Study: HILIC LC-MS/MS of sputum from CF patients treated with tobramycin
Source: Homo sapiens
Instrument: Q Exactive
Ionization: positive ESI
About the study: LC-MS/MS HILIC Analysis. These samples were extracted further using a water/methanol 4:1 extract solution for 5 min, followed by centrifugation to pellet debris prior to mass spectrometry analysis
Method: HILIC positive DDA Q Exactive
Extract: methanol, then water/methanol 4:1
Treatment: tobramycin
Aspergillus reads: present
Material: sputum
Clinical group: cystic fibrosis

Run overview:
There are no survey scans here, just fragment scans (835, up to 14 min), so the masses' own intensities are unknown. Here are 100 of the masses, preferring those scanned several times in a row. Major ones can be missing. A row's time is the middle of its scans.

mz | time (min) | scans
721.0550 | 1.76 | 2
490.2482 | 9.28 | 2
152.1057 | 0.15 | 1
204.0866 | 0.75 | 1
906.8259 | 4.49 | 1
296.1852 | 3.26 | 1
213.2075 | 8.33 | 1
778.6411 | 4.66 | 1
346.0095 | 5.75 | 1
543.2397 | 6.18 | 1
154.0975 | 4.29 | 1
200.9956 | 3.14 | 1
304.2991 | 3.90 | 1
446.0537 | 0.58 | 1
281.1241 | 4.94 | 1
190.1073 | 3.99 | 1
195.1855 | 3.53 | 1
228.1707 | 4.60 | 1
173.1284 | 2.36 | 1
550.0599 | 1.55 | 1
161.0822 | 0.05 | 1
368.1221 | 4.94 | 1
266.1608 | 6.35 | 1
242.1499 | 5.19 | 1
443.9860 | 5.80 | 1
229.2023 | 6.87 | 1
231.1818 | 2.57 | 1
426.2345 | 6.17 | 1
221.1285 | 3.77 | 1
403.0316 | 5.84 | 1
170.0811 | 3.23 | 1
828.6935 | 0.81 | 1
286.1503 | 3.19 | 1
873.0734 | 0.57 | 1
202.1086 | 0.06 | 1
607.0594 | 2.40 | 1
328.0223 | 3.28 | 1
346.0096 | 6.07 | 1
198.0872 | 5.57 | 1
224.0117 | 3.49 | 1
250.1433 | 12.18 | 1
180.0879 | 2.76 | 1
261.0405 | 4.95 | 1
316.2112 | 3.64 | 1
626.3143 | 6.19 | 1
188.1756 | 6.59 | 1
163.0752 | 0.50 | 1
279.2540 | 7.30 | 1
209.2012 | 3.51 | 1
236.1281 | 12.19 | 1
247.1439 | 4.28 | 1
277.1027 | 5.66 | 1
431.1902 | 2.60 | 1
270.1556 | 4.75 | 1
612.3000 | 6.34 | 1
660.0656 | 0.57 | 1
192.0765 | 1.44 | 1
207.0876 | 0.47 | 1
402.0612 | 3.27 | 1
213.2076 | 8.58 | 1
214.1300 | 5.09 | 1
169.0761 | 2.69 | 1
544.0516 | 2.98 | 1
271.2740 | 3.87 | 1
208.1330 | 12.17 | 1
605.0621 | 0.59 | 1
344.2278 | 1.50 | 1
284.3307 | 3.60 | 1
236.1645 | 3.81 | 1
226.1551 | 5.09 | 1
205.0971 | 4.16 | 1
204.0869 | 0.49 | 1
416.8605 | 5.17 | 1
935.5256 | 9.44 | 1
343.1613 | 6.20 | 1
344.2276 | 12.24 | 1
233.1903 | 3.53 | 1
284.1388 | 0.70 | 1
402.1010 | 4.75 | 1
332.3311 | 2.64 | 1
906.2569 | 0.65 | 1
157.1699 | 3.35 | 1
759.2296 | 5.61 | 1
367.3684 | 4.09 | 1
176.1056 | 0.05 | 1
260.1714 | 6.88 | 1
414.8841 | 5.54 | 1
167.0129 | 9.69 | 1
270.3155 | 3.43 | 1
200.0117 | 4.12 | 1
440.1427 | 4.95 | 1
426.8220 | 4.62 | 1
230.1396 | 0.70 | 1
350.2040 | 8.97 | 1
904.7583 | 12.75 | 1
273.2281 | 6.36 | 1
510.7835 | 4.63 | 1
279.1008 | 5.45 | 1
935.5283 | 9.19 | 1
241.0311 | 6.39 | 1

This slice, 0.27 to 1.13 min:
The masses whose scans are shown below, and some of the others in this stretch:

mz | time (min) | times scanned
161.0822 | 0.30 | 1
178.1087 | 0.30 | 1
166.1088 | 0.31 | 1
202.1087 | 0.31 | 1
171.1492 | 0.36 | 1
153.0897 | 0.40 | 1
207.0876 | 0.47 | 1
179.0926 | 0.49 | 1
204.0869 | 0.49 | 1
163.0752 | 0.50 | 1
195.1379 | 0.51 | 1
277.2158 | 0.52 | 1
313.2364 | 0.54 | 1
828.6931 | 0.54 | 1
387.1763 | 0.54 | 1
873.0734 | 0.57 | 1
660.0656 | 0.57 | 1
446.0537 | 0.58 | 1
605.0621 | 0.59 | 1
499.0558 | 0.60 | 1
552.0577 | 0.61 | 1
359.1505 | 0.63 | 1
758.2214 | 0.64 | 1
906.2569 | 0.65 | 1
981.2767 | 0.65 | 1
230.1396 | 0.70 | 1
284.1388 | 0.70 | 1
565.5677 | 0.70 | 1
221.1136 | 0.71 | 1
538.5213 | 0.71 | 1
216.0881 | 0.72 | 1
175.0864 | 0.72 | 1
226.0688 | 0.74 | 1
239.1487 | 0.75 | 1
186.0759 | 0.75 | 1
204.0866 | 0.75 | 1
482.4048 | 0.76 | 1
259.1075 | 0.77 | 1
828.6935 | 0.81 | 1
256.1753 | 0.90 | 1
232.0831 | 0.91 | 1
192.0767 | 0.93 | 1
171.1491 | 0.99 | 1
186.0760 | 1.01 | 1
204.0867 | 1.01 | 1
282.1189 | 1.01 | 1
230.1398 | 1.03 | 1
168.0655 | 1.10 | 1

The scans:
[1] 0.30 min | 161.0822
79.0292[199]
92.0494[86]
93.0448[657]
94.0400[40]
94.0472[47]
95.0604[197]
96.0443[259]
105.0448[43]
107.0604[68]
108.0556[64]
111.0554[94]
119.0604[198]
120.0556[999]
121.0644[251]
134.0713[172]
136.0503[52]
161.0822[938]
Composition C8H9N4+; not identified further. Estimated probability 1.00.
Assigned peaks:
161.0822: C8H9N4+ precursor
134.0713: C7H8N3+ (loss of HCN)
121.0644: C6H7N3+•
120.0556: C6H6N3+ (loss of C2H3N)
119.0604: C7H7N2+ (loss of CH2N2)
108.0556: C5H6N3+ (loss of C3H3N)
107.0604: C6H7N2+ (loss of C2H2N2)
105.0448: C6H5N2+ (loss of C2H4N2)
95.0604: C5H7N2+ (loss of C3H2N2)
94.0400: C4H4N3+ (loss of C4H5N)
93.0448: C5H5N2+ (loss of C3H4N2)
92.0494: C6H6N+ (loss of C2H3N3)
79.0292: C4H3N2+ (loss of C4H6N2)

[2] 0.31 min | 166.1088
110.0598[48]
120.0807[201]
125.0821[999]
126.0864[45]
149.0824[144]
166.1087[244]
Composition C7H12N5+; not identified further. Estimated probability 1.00.
Assigned peaks:
166.1087: C7H12N5+ precursor
149.0824: C7H9N4+ (loss of NH3)
125.0821: C5H9N4+ (loss of C2H3N)

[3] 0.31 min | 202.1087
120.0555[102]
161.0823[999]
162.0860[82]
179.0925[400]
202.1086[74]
Composition C10H12N5+; not identified further. Estimated probability 0.99.
Assigned peaks:
202.1086: C10H12N5+ precursor
161.0823: C8H9N4+ (loss of C2H3N)
120.0555: C6H6N3+ (loss of C4H6N2)

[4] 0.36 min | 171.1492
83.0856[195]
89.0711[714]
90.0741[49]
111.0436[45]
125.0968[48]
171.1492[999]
Likely formula C9H18N2O ([M+H]+, ion C9H19N2O+). Estimated probability 0.93.
Assigned peaks:
171.1492: C9H19N2O+ precursor
125.0968: C8H13O+ (loss of CH6N2)
89.0711: C3H9N2O+ (loss of C6H10)
83.0856: C6H11+ (loss of C3H8N2O)

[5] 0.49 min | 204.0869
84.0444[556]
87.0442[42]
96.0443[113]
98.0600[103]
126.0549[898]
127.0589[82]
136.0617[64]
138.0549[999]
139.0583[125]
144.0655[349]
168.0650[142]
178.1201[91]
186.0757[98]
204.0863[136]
Neutral formula C8H15NO6 ([M+H-H2O]+); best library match N-acetylglucosamine, SMILES C1(O)C(CO)OC(O)C(NC(C)=O)C1O. The isomer N-Acetyl-D-Mannosamine (CC(O)=NC(C=O)C(O)C(O)C(O)CO) fits about as well.
Assigned peaks:
204.0863: C8H14NO5+ precursor
186.0757: C8H12NO4+ (loss of H2O)
168.0650: C8H10NO3+ (loss of 2 H2O)
144.0655: C6H10NO3+ (loss of C2H4O2)
138.0549: C7H8NO2+
126.0549: C6H8NO2+ (loss of C2H6O3)
98.0600: C5H8NO+
96.0443: C5H6NO+
84.0444: C4H6NO+

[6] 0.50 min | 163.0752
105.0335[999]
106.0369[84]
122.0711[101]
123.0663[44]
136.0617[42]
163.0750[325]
Composition C10H11O2+; not identified further. A better scan would help confirm this. Estimated probability 0.98.
Assigned peaks:
163.0750: C10H11O2+ precursor
105.0335: C7H5O+ (loss of C3H6O)
Possible structures for C10H10O2 [M+H]+ (probability):
44% Benzoylacetone, CC(=O)CC(=O)c1ccccc1
9% Allyl benzoate, C=CCOC(=O)c1ccccc1
47% something else

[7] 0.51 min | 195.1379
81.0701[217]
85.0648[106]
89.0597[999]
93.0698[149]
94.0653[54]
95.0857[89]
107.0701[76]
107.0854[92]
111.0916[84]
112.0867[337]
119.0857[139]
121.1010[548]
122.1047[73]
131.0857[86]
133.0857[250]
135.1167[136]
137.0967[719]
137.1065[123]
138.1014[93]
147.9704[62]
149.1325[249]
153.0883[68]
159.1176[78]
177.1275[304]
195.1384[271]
Composition C12H19O2+; not identified further. Estimated probability 1.00.
Assigned peaks:
195.1384: C12H19O2+ precursor
177.1275: C12H17O+ (loss of H2O)
159.1176: C12H15+ (loss of 2 H2O)
149.1325: C11H17+ (loss of CH2O2)
137.0967: C9H13O+ (loss of C3H6O)
135.1167: C10H15+ (loss of C2H4O2)
131.0857: C10H11+
121.1010: C9H13+ (loss of C3H6O2)
119.0857: C9H11+ (loss of C3H8O2)
107.0854: C8H11+ (loss of C4H8O2)
95.0857: C7H11+
93.0698: C7H9+
85.0648: C5H9O+
81.0701: C6H9+

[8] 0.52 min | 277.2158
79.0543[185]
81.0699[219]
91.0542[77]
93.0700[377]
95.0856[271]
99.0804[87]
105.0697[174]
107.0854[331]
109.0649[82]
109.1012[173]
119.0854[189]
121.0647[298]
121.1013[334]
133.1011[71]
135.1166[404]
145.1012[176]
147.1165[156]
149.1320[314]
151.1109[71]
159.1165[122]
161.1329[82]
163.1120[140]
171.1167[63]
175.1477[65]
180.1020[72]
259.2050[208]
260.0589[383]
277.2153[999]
Composition C18H29O2+; not identified further. Estimated probability 1.00.
Assigned peaks:
277.2153: C18H29O2+ precursor
259.2050: C18H27O+ (loss of H2O)
175.1477: C13H19+
163.1120: C11H15O+
161.1329: C12H17+
159.1165: C12H15+
151.1109: C10H15O+
149.1320: C11H17+
147.1165: C11H15+
145.1012: C11H13+
135.1166: C10H15+
133.1011: C10H13+
121.1013: C9H13+
121.0647: C8H9O+
119.0854: C9H11+
109.1012: C8H13+
109.0649: C7H9O+
107.0854: C8H11+
105.0697: C8H9+
99.0804: C6H11O+
95.0856: C7H11+
93.0700: C7H9+
91.0542: C7H7+
81.0699: C6H9+
79.0543: C6H7+

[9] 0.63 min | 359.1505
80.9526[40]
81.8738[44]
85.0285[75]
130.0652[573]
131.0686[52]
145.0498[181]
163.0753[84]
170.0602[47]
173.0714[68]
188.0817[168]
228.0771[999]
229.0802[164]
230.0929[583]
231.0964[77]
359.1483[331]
Likely formula C21H18N4O2 ([M+H]+, ion C21H19N4O2+). Estimated probability 0.97. Class: Diazanaphthalenes.
Assigned peaks:
359.1483: C21H19N4O2+ precursor
230.0929: C12H12N3O2+
228.0771: C12H10N3O2+
188.0817: C10H10N3O+
173.0714: C10H9N2O+
170.0602: C11H8NO+
163.0753: C10H11O2+
130.0652: C9H8N+
85.0285: C4H5O2+

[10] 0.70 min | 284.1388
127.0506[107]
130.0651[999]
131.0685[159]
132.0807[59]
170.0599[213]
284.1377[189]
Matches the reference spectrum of cyclo(L-Trp-L-Pro). Formula C16H17N3O2, ion [M+H]+, structure O=C1NC(Cc2c[nH]c3ccccc23)C(=O)N2CCCC12.
Assigned peaks:
284.1377: C16H18N3O2+ precursor
170.0599: C11H8NO+
132.0807: C9H10N+
130.0651: C9H8N+ indolylmethyl (quinolinium)

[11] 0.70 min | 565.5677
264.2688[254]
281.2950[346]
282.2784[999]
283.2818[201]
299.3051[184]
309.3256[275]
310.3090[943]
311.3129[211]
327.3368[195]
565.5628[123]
Likely formula C36H72N2O2 ([M+H]+, ion C36H73N2O2+). Estimated probability 0.99. Class: Fatty Acyls.
Assigned peaks:
565.5628: C36H73N2O2+ precursor
327.3368: C20H43N2O+
309.3256: C20H41N2+
299.3051: C18H39N2O+
282.2784: C18H36NO+
281.2950: C18H37N2+
264.2688: C18H34N+
Possible structures for C36H72N2O2 [M+H]+ (probability):
56% N-[2-(hexadecanoylamino)ethyl]octadecanamide, CCCCCCCCCCCCCCCCCC(=O)NCCNC(=O)CCCCCCCCCCCCCCC
44% something else

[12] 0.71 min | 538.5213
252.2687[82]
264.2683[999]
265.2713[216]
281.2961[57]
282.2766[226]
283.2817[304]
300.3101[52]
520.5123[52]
Ion formula probably C34H68NO3+. A better scan would help confirm this. Estimated probability 0.67.
Assigned peaks:
264.2683: C18H34N+
252.2687: C17H34N+

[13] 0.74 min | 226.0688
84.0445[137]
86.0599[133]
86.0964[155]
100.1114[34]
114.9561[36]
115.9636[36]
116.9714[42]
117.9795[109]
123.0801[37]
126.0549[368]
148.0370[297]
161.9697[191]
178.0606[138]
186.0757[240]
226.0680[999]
Composition C8H13NNaO5+; not identified further. Another ion of the same compound would help confirm this. Estimated probability 0.98.
Assigned peaks:
226.0680: C8H13NNaO5+ precursor
186.0757: C8H12NO4+ (loss of HNaO)
148.0370: C6H7NNaO2+ (loss of C2H6O3)
126.0549: C6H8NO2+
123.0801: C8H11O+
86.0964: C5H12N+
86.0599: C4H8NO+
84.0445: C4H6NO+

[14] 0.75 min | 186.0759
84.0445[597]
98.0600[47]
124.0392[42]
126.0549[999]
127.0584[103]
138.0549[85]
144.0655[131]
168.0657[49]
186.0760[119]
Composition C8H12NO4+; not identified further. Estimated probability 1.00.
Assigned peaks:
186.0760: C8H12NO4+ precursor
168.0657: C8H10NO3+ (loss of H2O)
144.0655: C6H10NO3+ (loss of C2H2O)
138.0549: C7H8NO2+ (loss of CH4O2)
126.0549: C6H8NO2+ (loss of C2H4O2)
124.0392: C6H6NO2+ (loss of C2H6O2)
98.0600: C5H8NO+ (loss of C3H4O3)
84.0445: C4H6NO+

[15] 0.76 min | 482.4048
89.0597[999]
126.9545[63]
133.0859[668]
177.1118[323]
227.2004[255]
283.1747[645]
Likely formula C25H52O7 ([M+NH4]+, ion C25H56NO7+). Estimated probability 0.92. Class: Organooxygen compounds.
Assigned peaks:
283.1747: C12H27O7+
227.2004: C14H27O2+
Possible structures for C25H52O7 [M+NH4]+ (probability):
28% CCCCCCCCCCCCCOCCOCCOCCOCCOCCOCCO
6% CCCCCCCCCCCC(C)OCCOCCOCCOCCOCCOCCO (in silico)
66% something else

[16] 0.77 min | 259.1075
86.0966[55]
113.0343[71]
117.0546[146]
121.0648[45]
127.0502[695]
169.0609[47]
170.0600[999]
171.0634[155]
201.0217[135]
Ion formula probably C14H15N2O3+. Estimated probability 0.86.
Assigned peaks:
170.0600: C11H8NO+ (loss of C3H7NO2)
169.0609: C7H9N2O3+ (loss of C7H6)
127.0502: C5H7N2O2+
121.0648: C8H9O+
117.0546: C5H9O3+
113.0343: C4H5N2O2+
Possible structures for C14H14N2O3 [M+H]+ (probability):
12% CC(NC(=O)C=Cc1c[nH]c2ccccc12)C(=O)O (in silico)
6% CC(NC(=O)C=Cc1cc2ccccc2[nH]1)C(=O)O (in silico)
82% something else

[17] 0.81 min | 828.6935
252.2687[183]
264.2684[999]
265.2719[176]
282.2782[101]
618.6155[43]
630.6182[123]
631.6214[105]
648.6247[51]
[M+H]+ of HexCer 42:1;O3, C48H93NO9. Estimated probability 0.97.
Assigned peaks:
630.6182: C42H80NO2+
282.2782: C18H36NO+
264.2684: C18H34N+
252.2687: C17H34N+

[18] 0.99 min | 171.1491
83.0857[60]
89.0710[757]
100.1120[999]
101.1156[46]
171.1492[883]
Likely formula C9H18N2O ([M+H]+, ion C9H19N2O+). Estimated probability 0.97.
Assigned peaks:
171.1492: C9H19N2O+ precursor
100.1120: C6H14N+ (loss of C3H5NO)
89.0710: C3H9N2O+ (loss of C6H10)
83.0857: C6H11+ (loss of C3H8N2O)
Possible structures for C9H18N2O [M+H]+ (probability):
17% 1-Cyclohexyl-3-ethylurea, CCNC(=O)NC1CCCCC1
7% 2-amino-N-cyclohexylpropanamide, CC(N)C(=O)NC1CCCCC1
76% something else

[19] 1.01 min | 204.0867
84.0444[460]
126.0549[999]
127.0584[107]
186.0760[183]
Composition C8H14NO5+; not identified further. Estimated probability 1.00. Class: Organooxygen compounds.
Assigned peaks:
186.0760: C8H12NO4+ (loss of H2O)
126.0549: C6H8NO2+ (loss of C2H6O3)
84.0444: C4H6NO+

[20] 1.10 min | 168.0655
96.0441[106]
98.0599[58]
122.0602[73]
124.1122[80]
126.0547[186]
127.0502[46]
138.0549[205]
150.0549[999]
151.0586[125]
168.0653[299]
Likely formula C8H9NO3 ([M+H]+, ion C8H10NO3+). Estimated probability 0.93.
Assigned peaks:
168.0653: C8H10NO3+ precursor
150.0549: C8H8NO2+ (loss of H2O)
138.0549: C7H8NO2+ (loss of CH2O)
126.0547: C6H8NO2+ (loss of C2H2O)
122.0602: C7H8NO+ (loss of CH2O2)
98.0599: C5H8NO+ (loss of C3H2O2)
96.0441: C5H6NO+ (loss of C3H4O2)

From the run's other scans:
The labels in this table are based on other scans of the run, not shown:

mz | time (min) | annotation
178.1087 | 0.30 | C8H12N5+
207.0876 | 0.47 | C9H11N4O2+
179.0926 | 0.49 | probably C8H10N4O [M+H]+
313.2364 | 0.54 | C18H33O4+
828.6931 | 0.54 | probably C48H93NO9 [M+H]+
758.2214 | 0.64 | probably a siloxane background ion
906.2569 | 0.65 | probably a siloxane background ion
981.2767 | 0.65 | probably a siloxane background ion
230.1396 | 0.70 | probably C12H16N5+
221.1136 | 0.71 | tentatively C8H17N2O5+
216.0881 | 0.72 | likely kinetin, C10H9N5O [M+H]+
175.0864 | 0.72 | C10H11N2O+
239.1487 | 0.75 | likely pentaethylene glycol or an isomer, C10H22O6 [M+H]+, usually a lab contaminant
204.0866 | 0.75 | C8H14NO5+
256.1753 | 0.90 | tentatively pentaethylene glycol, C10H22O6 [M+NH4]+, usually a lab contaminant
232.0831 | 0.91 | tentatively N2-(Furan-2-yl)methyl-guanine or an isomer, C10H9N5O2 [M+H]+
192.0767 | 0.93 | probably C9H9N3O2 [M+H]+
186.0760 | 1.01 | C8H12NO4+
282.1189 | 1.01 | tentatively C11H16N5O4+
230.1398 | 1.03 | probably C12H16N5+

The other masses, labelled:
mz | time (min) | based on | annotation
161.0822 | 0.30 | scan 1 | C8H9N4+
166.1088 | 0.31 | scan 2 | C7H12N5+
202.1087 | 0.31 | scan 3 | C10H12N5+
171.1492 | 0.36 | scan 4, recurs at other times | probably C9H18N2O [M+H]+ (perhaps background, or a peak's tail)
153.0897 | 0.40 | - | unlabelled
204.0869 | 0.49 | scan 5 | putatively N-acetylglucosamine or an isomer, C8H15NO6 [M+H-H2O]+
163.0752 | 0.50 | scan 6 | probably C10H11O2+
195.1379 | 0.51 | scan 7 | C12H19O2+
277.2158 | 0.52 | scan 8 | C18H29O2+
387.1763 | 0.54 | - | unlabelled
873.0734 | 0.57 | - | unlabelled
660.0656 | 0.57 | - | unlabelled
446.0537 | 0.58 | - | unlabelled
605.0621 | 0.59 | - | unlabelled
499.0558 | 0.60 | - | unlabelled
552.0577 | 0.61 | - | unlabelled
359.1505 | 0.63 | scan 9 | probably C21H18N4O2 [M+H]+
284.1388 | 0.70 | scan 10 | putatively cyclo(L-Trp-L-Pro), C16H17N3O2 [M+H]+
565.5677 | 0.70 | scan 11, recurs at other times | probably C36H72N2O2 [M+H]+ (perhaps background, or a peak's tail)
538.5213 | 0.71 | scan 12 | tentatively C34H68NO3+
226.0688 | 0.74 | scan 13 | probably C8H13NNaO5+
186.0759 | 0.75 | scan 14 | C8H12NO4+
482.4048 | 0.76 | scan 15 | probably C25H52O7 [M+NH4]+
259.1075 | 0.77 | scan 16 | tentatively C14H15N2O3+
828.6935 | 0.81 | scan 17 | HexCer 42:1;O3, C48H93NO9 [M+H]+
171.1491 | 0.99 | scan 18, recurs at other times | probably C9H18N2O [M+H]+ (perhaps background, or a peak's tail)
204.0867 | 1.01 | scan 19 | C8H14NO5+
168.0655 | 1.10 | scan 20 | probably C8H9NO3 [M+H]+